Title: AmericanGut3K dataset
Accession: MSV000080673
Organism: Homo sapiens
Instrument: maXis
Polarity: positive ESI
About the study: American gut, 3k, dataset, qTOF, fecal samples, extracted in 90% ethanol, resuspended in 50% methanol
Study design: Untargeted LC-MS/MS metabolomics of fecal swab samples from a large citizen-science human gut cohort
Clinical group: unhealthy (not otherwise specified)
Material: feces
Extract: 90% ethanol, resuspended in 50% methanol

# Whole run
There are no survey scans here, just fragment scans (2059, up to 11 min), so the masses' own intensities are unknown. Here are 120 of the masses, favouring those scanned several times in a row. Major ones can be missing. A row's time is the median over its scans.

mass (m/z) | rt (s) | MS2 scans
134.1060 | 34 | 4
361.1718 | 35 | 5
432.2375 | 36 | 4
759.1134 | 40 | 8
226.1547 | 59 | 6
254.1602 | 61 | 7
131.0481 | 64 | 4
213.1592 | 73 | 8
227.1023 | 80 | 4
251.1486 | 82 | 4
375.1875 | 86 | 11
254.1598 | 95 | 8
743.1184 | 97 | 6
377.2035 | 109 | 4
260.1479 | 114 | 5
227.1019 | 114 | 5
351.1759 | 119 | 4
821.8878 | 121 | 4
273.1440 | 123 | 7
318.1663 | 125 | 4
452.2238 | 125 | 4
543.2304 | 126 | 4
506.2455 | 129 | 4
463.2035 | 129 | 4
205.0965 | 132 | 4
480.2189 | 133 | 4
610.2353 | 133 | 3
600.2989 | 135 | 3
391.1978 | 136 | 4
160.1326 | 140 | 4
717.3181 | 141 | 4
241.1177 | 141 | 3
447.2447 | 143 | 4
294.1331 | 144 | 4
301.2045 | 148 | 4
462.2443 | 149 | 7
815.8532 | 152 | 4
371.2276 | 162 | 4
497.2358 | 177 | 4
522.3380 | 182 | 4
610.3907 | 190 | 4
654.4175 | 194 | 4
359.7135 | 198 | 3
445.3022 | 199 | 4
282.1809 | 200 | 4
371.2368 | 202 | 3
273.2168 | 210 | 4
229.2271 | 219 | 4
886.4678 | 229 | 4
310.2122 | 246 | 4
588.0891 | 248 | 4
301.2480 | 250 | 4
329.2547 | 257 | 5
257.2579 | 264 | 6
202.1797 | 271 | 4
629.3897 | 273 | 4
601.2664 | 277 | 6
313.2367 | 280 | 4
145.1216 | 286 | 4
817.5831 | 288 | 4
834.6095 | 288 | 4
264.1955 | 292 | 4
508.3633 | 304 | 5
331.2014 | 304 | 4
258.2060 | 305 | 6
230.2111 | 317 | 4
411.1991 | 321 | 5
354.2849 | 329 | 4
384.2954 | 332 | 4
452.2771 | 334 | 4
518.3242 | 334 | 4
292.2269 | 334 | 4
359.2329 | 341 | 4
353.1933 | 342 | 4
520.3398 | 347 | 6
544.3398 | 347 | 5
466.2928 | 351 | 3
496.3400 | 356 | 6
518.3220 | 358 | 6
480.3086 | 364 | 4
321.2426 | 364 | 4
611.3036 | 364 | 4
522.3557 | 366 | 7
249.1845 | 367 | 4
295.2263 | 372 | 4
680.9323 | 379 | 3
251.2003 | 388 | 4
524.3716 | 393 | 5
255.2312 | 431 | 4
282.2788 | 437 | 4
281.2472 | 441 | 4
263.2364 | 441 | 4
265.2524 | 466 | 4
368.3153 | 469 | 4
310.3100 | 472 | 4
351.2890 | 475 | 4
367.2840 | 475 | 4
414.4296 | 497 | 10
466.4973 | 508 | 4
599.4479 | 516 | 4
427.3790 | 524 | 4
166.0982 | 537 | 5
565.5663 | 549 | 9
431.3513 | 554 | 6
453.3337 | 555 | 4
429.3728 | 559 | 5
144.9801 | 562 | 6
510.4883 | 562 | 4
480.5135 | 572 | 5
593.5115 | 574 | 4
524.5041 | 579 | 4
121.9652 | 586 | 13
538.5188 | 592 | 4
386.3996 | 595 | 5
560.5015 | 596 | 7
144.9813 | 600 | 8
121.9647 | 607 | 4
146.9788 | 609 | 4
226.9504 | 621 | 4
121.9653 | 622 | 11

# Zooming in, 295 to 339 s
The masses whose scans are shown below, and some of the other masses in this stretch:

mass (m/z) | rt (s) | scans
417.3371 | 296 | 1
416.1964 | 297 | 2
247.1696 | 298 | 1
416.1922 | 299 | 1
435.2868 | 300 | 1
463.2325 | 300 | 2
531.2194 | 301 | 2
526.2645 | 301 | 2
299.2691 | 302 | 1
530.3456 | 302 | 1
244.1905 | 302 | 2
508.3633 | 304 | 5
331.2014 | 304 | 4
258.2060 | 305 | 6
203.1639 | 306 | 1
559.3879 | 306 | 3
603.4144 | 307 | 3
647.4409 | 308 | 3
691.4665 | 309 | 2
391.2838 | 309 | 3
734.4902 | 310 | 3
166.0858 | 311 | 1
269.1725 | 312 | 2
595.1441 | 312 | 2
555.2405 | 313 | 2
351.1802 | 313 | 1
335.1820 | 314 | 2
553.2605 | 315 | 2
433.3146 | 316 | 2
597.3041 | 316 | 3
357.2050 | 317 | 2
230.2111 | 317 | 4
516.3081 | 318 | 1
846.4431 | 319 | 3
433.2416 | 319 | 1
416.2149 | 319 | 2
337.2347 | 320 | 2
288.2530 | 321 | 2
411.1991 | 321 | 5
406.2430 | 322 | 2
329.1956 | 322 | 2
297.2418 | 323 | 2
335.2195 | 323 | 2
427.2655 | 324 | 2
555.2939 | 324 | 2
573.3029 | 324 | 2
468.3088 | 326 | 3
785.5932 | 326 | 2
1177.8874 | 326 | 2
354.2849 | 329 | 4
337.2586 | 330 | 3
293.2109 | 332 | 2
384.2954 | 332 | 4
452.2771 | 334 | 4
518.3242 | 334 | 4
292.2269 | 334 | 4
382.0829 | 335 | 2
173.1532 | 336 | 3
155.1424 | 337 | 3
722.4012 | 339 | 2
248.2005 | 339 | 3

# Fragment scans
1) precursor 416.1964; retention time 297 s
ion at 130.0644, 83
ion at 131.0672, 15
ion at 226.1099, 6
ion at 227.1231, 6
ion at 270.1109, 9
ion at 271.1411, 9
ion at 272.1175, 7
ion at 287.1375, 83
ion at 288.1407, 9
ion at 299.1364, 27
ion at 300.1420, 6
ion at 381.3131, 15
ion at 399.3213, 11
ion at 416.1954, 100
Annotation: Fragments: 299.1364 C17H19N2O3+, 287.1375 C16H19N2O3+, 270.1109 C16H16NO3+, 130.0644 C9H8N+. Tentative composition C25H26N3O3+. Confidence 0.80.

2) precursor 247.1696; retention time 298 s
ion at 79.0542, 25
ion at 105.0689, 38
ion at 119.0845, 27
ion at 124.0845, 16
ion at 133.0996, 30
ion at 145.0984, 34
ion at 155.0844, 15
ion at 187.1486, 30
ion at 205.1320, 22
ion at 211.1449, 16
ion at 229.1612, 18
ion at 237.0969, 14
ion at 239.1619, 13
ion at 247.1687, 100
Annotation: Fragment formulas: 133.0996 C10H13+, 119.0845 C9H11+, 105.0689 C8H9+, 79.0542 C6H7+. Tentative composition C16H23O2+.

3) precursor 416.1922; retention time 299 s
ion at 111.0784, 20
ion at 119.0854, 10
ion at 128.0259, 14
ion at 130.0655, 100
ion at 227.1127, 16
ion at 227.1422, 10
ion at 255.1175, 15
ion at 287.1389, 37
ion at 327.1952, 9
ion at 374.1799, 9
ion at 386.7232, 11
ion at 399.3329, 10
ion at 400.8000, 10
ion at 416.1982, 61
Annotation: Low-mass fragments fit 119.0854 C9H11+.

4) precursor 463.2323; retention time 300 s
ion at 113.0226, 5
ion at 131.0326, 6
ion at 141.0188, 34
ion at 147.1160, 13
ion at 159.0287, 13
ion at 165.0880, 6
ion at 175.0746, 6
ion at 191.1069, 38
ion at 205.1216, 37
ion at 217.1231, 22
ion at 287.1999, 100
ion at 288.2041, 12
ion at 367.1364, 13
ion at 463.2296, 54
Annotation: Assigned product ions: 367.1364 C18H23O8+, 287.1999 C19H27O2+, 205.1216 C13H17O2+, 175.0746 C11H11O2+, 159.0287 C6H7O5+, 147.1160 C11H15+. The ion is C25H35O8+. Confidence 0.98.

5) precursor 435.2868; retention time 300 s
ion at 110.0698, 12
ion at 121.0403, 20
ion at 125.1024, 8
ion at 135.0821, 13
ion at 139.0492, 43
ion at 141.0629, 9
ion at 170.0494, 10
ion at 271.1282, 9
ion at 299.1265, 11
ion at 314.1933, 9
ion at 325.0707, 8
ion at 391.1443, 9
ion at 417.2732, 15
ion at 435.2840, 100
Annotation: Tentative composition C27H40NaO3+. This ion alone may not settle the call.

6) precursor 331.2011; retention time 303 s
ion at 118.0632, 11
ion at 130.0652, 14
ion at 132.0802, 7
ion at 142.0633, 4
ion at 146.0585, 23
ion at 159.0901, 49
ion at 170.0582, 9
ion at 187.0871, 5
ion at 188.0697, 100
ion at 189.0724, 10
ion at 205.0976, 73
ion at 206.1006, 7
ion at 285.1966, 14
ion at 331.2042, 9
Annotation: [M+H]+ of Trp-C8:0 (C19H26N2O3); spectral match. O=C(CCCCCCC)NC(Cc1c[nH]c2ccccc12)C(=O)O

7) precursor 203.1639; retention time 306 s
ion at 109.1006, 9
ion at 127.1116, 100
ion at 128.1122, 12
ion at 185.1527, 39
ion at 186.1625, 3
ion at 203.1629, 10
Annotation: Assigned product ions: 185.1527 C11H21O2+, 127.1116 C8H15O+, 109.1006 C8H13+. C11H23O3+; most likely C11H22O3 as [M+H]+. No structure assigned. Confidence 0.99. Likely class: Fatty Acyls.
Possible structures for C11H22O3 [M+H]+ (probability): 3-hydroxypropyl octanoate, CCCCCCCC(=O)OCCCO 0.38; 2-Hydroxypropyl octanoate, CCCCCCCC(=O)OCC(C)O 0.08; none of these 0.54

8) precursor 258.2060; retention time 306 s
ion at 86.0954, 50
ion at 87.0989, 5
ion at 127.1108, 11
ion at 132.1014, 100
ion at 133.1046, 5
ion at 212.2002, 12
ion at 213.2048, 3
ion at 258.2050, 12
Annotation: C14H28NO3+; most likely C14H27NO3 as [M+H]+. No structure assigned. Confidence 1.00. Likely class: Carboxylic acids and derivatives.
Possible structures for C14H27NO3 [M+H]+ (probability): Leu-C8:0, CCCCCCCC(=O)NC(CC(C)C)C(=O)O 0.14; 3-methyl-2-(octanoylamino)pentanoic acid, CCCCCCCC(=O)NC(C(=O)O)C(C)CC (in silico) 0.06; none of these 0.80

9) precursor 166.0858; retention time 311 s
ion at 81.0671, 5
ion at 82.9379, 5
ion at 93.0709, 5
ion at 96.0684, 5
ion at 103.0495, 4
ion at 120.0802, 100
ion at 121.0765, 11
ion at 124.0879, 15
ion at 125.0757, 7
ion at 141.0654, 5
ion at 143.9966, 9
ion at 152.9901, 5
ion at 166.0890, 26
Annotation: C9H12NO2+; most likely C9H11NO2 as [M+H]+. No structure assigned. Confidence 0.94.
Possible structures for C9H8O2 [M+NH4]+ (probability): Cinnamic acid, O=C(O)C=Cc1ccccc1 0.10; none of these 0.90

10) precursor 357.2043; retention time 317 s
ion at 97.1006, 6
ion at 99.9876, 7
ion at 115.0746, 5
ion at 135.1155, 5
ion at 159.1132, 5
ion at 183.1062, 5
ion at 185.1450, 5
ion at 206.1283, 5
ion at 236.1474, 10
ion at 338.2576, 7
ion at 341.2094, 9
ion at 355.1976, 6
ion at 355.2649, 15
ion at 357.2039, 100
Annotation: Low-mass fragments fit 135.1155 C10H15+, 115.0746 C6H11O2+, 97.1006 C7H13+.

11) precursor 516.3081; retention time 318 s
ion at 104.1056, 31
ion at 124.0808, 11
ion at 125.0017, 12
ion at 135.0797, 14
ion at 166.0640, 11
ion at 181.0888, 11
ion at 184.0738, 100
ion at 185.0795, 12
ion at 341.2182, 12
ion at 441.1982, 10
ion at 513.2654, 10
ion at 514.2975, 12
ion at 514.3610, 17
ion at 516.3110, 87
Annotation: Formula candidates: C26H47NO7P+ 0.33. Low-mass fragments fit 135.0797 C9H11O+, 104.1056 C5H14NO+. Commonly read as 104.1056 (choline), though other structures fit.

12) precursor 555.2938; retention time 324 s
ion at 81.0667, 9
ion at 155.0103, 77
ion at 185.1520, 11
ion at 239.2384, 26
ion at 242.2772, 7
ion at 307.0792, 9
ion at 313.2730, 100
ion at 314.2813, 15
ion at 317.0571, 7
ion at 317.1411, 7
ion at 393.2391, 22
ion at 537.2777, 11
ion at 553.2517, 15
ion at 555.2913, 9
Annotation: Losses from the precursor: C6H10O5 to 393.2391.

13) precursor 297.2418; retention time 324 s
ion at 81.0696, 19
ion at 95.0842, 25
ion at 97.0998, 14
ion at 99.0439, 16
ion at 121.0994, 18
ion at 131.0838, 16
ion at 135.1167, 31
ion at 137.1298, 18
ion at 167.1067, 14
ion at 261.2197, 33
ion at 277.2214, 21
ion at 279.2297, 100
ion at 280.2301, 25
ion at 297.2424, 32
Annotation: Assigned ions: 279.2297 C18H31O2+, 261.2197 C18H29O+, 135.1167 C10H15+. The ion is C18H33O3+. Confidence 1.00.

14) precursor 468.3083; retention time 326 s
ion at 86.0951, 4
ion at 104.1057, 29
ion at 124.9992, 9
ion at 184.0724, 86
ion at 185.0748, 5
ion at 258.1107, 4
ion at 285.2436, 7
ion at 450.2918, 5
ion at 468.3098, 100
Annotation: Fragment formulas: 184.0724 C5H15NO4P+, 124.9992 C2H6O4P+, 104.1057 C5H14NO+. Lipid: LPC 14:0 (C22H46NO7P, [M+H]+). The spectrum gives chain length, not branching or attachment site.

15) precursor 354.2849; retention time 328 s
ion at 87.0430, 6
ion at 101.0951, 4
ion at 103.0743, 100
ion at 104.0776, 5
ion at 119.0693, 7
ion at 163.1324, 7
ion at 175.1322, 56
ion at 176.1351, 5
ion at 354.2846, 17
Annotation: Fragment formulas: 175.1322 C9H19O3+, 163.1324 C8H19O3+, 119.0693 C5H11O3+, 103.0743 C5H11O2+. Tentatively CCCCOCCOCCOCOCCOCCOCCCC (C17H36O6, [M+NH4]+). Confidence 0.52. Likely class: Organooxygen compounds.
Possible structures for C17H36O6 [M+NH4]+ (probability): CCCCOCCOCCOCOCCOCCOCCCC 0.52; CC(C)COCCOCCOCOCCOCCOCC(C)C 0.08; none of these 0.40

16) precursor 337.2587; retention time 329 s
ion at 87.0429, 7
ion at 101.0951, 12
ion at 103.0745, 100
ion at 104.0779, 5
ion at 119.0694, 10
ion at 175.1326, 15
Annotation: Elutes with scan 15, and together they fit one molecule, C17H36O6, as [M+NH4]+ there and [M+H]+ here. That would make the ion C17H37O6+.
Possible structures for C17H36O6 [M+H]+ (probability): CCCCOCCOCCOCOCCOCCOCCCC 0.47; CC(C)COCCOCCOCOCCOCCOCC(C)C 0.12; none of these 0.41

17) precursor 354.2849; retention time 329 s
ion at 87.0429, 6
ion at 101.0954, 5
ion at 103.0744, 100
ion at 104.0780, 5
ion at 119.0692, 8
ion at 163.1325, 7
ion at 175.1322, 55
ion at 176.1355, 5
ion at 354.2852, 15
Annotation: Fragment formulas: 175.1322 C9H19O3+, 163.1325 C8H19O3+, 119.0692 C5H11O3+, 103.0744 C5H11O2+. Tentatively CCCCOCCOCCOCOCCOCCOCCCC (C17H36O6, [M+NH4]+). Confidence 0.60. Likely class: Organooxygen compounds.
Possible structures for C17H36O6 [M+NH4]+ (probability): CCCCOCCOCCOCOCCOCCOCCCC 0.60; none of these 0.40

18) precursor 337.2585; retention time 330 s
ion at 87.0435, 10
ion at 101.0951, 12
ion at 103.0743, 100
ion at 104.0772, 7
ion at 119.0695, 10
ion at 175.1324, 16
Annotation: Appears at about the same time as scan 15, and the two masses fit one molecule, C17H36O6, as [M+NH4]+ there and [M+H]+ here. So this ion is probably C17H37O6+.
Possible structures for C17H36O6 [M+H]+ (probability): CCCCOCCOCCOCOCCOCCOCCCC 0.47; CC(C)COCCOCCOCOCCOCCOCC(C)C 0.12; none of these 0.41

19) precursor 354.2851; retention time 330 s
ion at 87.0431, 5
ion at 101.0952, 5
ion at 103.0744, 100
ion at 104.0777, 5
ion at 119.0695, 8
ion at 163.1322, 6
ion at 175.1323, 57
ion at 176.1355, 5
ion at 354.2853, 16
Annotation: Assigned ions: 175.1323 C9H19O3+, 163.1322 C8H19O3+, 119.0695 C5H11O3+, 103.0744 C5H11O2+. Tentatively CCCCOCCOCCOCOCCOCCOCCCC (C17H36O6, [M+NH4]+). Confidence 0.52. Likely class: Organooxygen compounds.
Possible structures for C17H36O6 [M+NH4]+ (probability): CCCCOCCOCCOCOCCOCCOCCCC 0.52; CC(C)COCCOCCOCOCCOCCOCC(C)C 0.08; none of these 0.40

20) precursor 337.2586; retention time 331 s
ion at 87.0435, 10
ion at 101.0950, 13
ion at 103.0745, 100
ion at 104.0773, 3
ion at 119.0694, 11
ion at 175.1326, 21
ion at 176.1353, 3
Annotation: Elutes with scan 15, and together they fit one molecule, C17H36O6, as [M+NH4]+ there and [M+H]+ here. So this ion is probably C17H37O6+.
Possible structures for C17H36O6 [M+H]+ (probability): CCCCOCCOCCOCOCCOCCOCCCC 0.47; CC(C)COCCOCCOCOCCOCCOCC(C)C 0.12; none of these 0.41

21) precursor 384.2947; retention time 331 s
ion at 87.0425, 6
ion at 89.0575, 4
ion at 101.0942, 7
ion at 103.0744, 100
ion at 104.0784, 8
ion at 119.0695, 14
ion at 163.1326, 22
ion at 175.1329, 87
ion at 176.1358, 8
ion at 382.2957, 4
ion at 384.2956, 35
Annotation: Low-mass fragments fit 163.1326 C8H19O3+, 119.0695 C5H11O3+.

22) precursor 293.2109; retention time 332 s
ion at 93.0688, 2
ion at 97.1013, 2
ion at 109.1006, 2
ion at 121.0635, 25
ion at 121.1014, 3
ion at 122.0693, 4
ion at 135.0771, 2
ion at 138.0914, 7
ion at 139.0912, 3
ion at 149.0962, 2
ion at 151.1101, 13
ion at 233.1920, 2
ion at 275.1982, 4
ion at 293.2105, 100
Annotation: Fragments: 275.1982 C18H27O2+, 151.1101 C10H15O+, 121.0635 C8H9O+. C18H29O3+; most likely C18H28O3 as [M+H]+. No structure assigned. Confidence 0.76.

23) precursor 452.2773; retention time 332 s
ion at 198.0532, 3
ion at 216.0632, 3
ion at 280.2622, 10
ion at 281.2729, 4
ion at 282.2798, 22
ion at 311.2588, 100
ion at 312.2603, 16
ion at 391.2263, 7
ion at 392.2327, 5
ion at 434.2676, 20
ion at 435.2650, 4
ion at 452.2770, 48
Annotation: The ion is C21H43NO7P+. This scan alone may not settle the call.

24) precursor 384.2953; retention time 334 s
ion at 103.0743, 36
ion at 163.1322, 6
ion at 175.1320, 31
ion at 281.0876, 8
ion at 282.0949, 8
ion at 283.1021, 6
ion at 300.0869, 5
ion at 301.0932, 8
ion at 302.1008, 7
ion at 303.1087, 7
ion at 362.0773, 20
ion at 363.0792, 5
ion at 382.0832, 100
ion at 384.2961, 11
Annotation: The ion is C18H42NO7+. This scan alone may not settle the call.

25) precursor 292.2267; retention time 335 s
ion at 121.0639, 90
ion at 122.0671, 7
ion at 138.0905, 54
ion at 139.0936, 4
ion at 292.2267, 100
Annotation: Assigned ions: 138.0905 C8H12NO+, 121.0639 C8H9O+. C18H29NO2, seen as [M+H]+. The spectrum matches N-[2-(4-hydroxyphenyl)ethyl]decanamide, CCCCCCCCCC(=O)NCCc1ccc(O)cc1 (MSI level 2). Stereochemistry is not determined. Class: Benzenoids > Phenols.

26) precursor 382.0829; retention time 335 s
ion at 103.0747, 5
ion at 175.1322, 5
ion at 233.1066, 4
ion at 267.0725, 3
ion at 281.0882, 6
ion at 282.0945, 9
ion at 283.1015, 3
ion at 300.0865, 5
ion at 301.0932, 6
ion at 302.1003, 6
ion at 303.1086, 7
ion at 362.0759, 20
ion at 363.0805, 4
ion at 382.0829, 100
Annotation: Fragment formulas: 362.0759 C17H14F2N3O2S+, 303.1086 C17H14F3N2+, 281.0882 C14H12F3N2O+. Putatively celecoxib (C17H14F3N3O2S, [M+H]+): FC(F)(F)c1cc(-c2ccc(C)cc2)n(-c2ccc(S(N)(=O)=O)cc2)n1 Stereochemistry is not determined. Compound class: Azoles.

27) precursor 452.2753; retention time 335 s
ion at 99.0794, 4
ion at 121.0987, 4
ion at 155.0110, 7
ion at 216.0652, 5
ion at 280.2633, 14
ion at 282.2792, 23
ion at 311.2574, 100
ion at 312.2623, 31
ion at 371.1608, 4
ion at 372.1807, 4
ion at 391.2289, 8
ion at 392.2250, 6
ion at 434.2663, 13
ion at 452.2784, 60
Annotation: [M+H]+ of LPE 16:1, C21H42NO7P (rule-based lipid annotation).

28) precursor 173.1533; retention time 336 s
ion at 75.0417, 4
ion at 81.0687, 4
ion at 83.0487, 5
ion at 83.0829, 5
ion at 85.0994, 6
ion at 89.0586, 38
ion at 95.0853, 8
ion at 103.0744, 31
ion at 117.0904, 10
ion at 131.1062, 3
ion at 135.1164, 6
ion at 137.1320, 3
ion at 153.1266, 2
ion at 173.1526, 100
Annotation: Assigned product ions: 117.0904 C6H13O2+, 103.0744 C5H11O2+, 95.0853 C7H11+, 83.0487 C5H7O+. Tentatively Capric acid, CCCCCCCCCC(=O)O (C10H20O2, [M+H]+). Confidence 0.62. Likely class: Fatty Acyls.
Possible structures for C10H20O2 [M+H]+ (probability): Capric acid, CCCCCCCCCC(=O)O 0.62; none of these 0.38

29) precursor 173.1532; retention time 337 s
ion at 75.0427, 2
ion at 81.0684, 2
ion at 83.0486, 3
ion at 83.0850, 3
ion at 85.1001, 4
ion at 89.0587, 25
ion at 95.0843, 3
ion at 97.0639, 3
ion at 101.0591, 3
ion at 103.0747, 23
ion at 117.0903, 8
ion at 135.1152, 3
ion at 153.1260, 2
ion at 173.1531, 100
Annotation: Peaks explained: 117.0903 C6H13O2+, 103.0747 C5H11O2+, 101.0591 C5H9O2+, 95.0843 C7H11+, 85.1001 C6H13+, 83.0486 C5H7O+. Tentatively Capric acid, CCCCCCCCCC(=O)O (C10H20O2, [M+H]+). Confidence 0.62. Likely class: Fatty Acyls.
Possible structures for C10H20O2 [M+H]+ (probability): Capric acid, CCCCCCCCCC(=O)O 0.62; none of these 0.38

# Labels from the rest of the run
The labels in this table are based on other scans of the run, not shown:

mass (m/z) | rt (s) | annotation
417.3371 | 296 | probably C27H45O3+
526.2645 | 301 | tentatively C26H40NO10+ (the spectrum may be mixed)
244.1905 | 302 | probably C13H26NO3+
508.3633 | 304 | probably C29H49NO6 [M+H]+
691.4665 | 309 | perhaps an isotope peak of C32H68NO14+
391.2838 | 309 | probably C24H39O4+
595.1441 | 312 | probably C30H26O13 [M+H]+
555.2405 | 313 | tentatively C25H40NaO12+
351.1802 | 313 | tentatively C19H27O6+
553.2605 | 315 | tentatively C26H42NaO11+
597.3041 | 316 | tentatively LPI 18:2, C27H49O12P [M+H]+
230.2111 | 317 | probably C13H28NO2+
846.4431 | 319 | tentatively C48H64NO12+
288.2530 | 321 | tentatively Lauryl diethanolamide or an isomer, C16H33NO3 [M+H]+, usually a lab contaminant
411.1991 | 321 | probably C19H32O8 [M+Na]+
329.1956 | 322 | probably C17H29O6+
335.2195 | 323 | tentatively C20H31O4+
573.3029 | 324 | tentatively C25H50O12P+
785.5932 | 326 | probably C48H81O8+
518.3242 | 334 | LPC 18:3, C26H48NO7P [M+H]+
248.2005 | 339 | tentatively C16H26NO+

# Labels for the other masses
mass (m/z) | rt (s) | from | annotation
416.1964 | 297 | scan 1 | tentatively C25H26N3O3+
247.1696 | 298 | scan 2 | tentatively C16H23O2+
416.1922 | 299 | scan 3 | unknown
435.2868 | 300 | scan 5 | tentatively C27H40NaO3+
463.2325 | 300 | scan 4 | C25H35O8+
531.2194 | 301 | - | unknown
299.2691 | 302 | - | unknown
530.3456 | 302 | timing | probably [M+Na]+ of the molecule that gives 508.3633 (C29H49NO6)
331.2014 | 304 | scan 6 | putatively Trp-C8:0, C19H26N2O3 [M+H]+
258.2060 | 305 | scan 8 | probably C14H27NO3 [M+H]+
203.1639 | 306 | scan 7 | probably C11H22O3 [M+H]+
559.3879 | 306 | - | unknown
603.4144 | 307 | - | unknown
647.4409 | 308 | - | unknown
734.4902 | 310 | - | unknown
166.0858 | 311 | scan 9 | probably C9H11NO2 [M+H]+
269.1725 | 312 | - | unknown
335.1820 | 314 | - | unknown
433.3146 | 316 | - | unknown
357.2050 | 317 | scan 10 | unknown
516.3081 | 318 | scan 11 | unknown
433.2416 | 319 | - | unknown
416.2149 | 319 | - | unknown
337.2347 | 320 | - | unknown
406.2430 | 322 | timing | probably [M+NH4]+ of the molecule that gives 411.1991 (C19H32O8)
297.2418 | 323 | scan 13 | C18H33O3+
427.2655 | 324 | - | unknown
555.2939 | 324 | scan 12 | unknown
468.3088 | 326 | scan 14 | LPC 14:0, C22H46NO7P [M+H]+
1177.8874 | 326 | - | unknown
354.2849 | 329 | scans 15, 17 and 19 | tentatively CCCCOCCOCCOCOCCOCCOCCCC, C17H36O6 [M+NH4]+, usually a lab contaminant
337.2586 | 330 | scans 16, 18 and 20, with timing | probably [M+H]+ of the molecule that gives 354.2849 (tentatively CCCCOCCOCCOCOCCOCCOCCCC), usually a lab contaminant
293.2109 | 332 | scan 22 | probably C18H28O3 [M+H]+
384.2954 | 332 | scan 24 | probably C18H42NO7+
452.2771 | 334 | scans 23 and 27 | LPE 16:1, C21H42NO7P [M+H]+
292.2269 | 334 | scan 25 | putatively N-[2-(4-hydroxyphenyl)ethyl]decanamide, C18H29NO2 [M+H]+
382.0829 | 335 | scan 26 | putatively celecoxib, C17H14F3N3O2S [M+H]+
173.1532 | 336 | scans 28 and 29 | tentatively Capric acid, C10H20O2 [M+H]+
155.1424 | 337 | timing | probably [M+H-H2O]+ of the molecule that gives 173.1532 (tentatively Capric acid)
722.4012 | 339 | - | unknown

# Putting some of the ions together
- At 304 s, 2 masses probably come from one molecule, C29H49NO6: 508.3633 [M+H]+ and 530.3456 [M+Na]+.
- At 321 s, 2 masses probably come from one molecule, C19H32O8: 411.1991 [M+Na]+ and 406.2430 [M+NH4]+.
- At 329 s, 2 masses probably come from one molecule, tentatively CCCCOCCOCCOCOCCOCCOCCCC (C17H36O6), usually a lab contaminant: 354.2849 [M+NH4]+ and 337.2586 [M+H]+.
- At 336 s, 2 masses probably come from one molecule, tentatively Capric acid (C10H20O2): 173.1532 [M+H]+ and 155.1424 [M+H-H2O]+.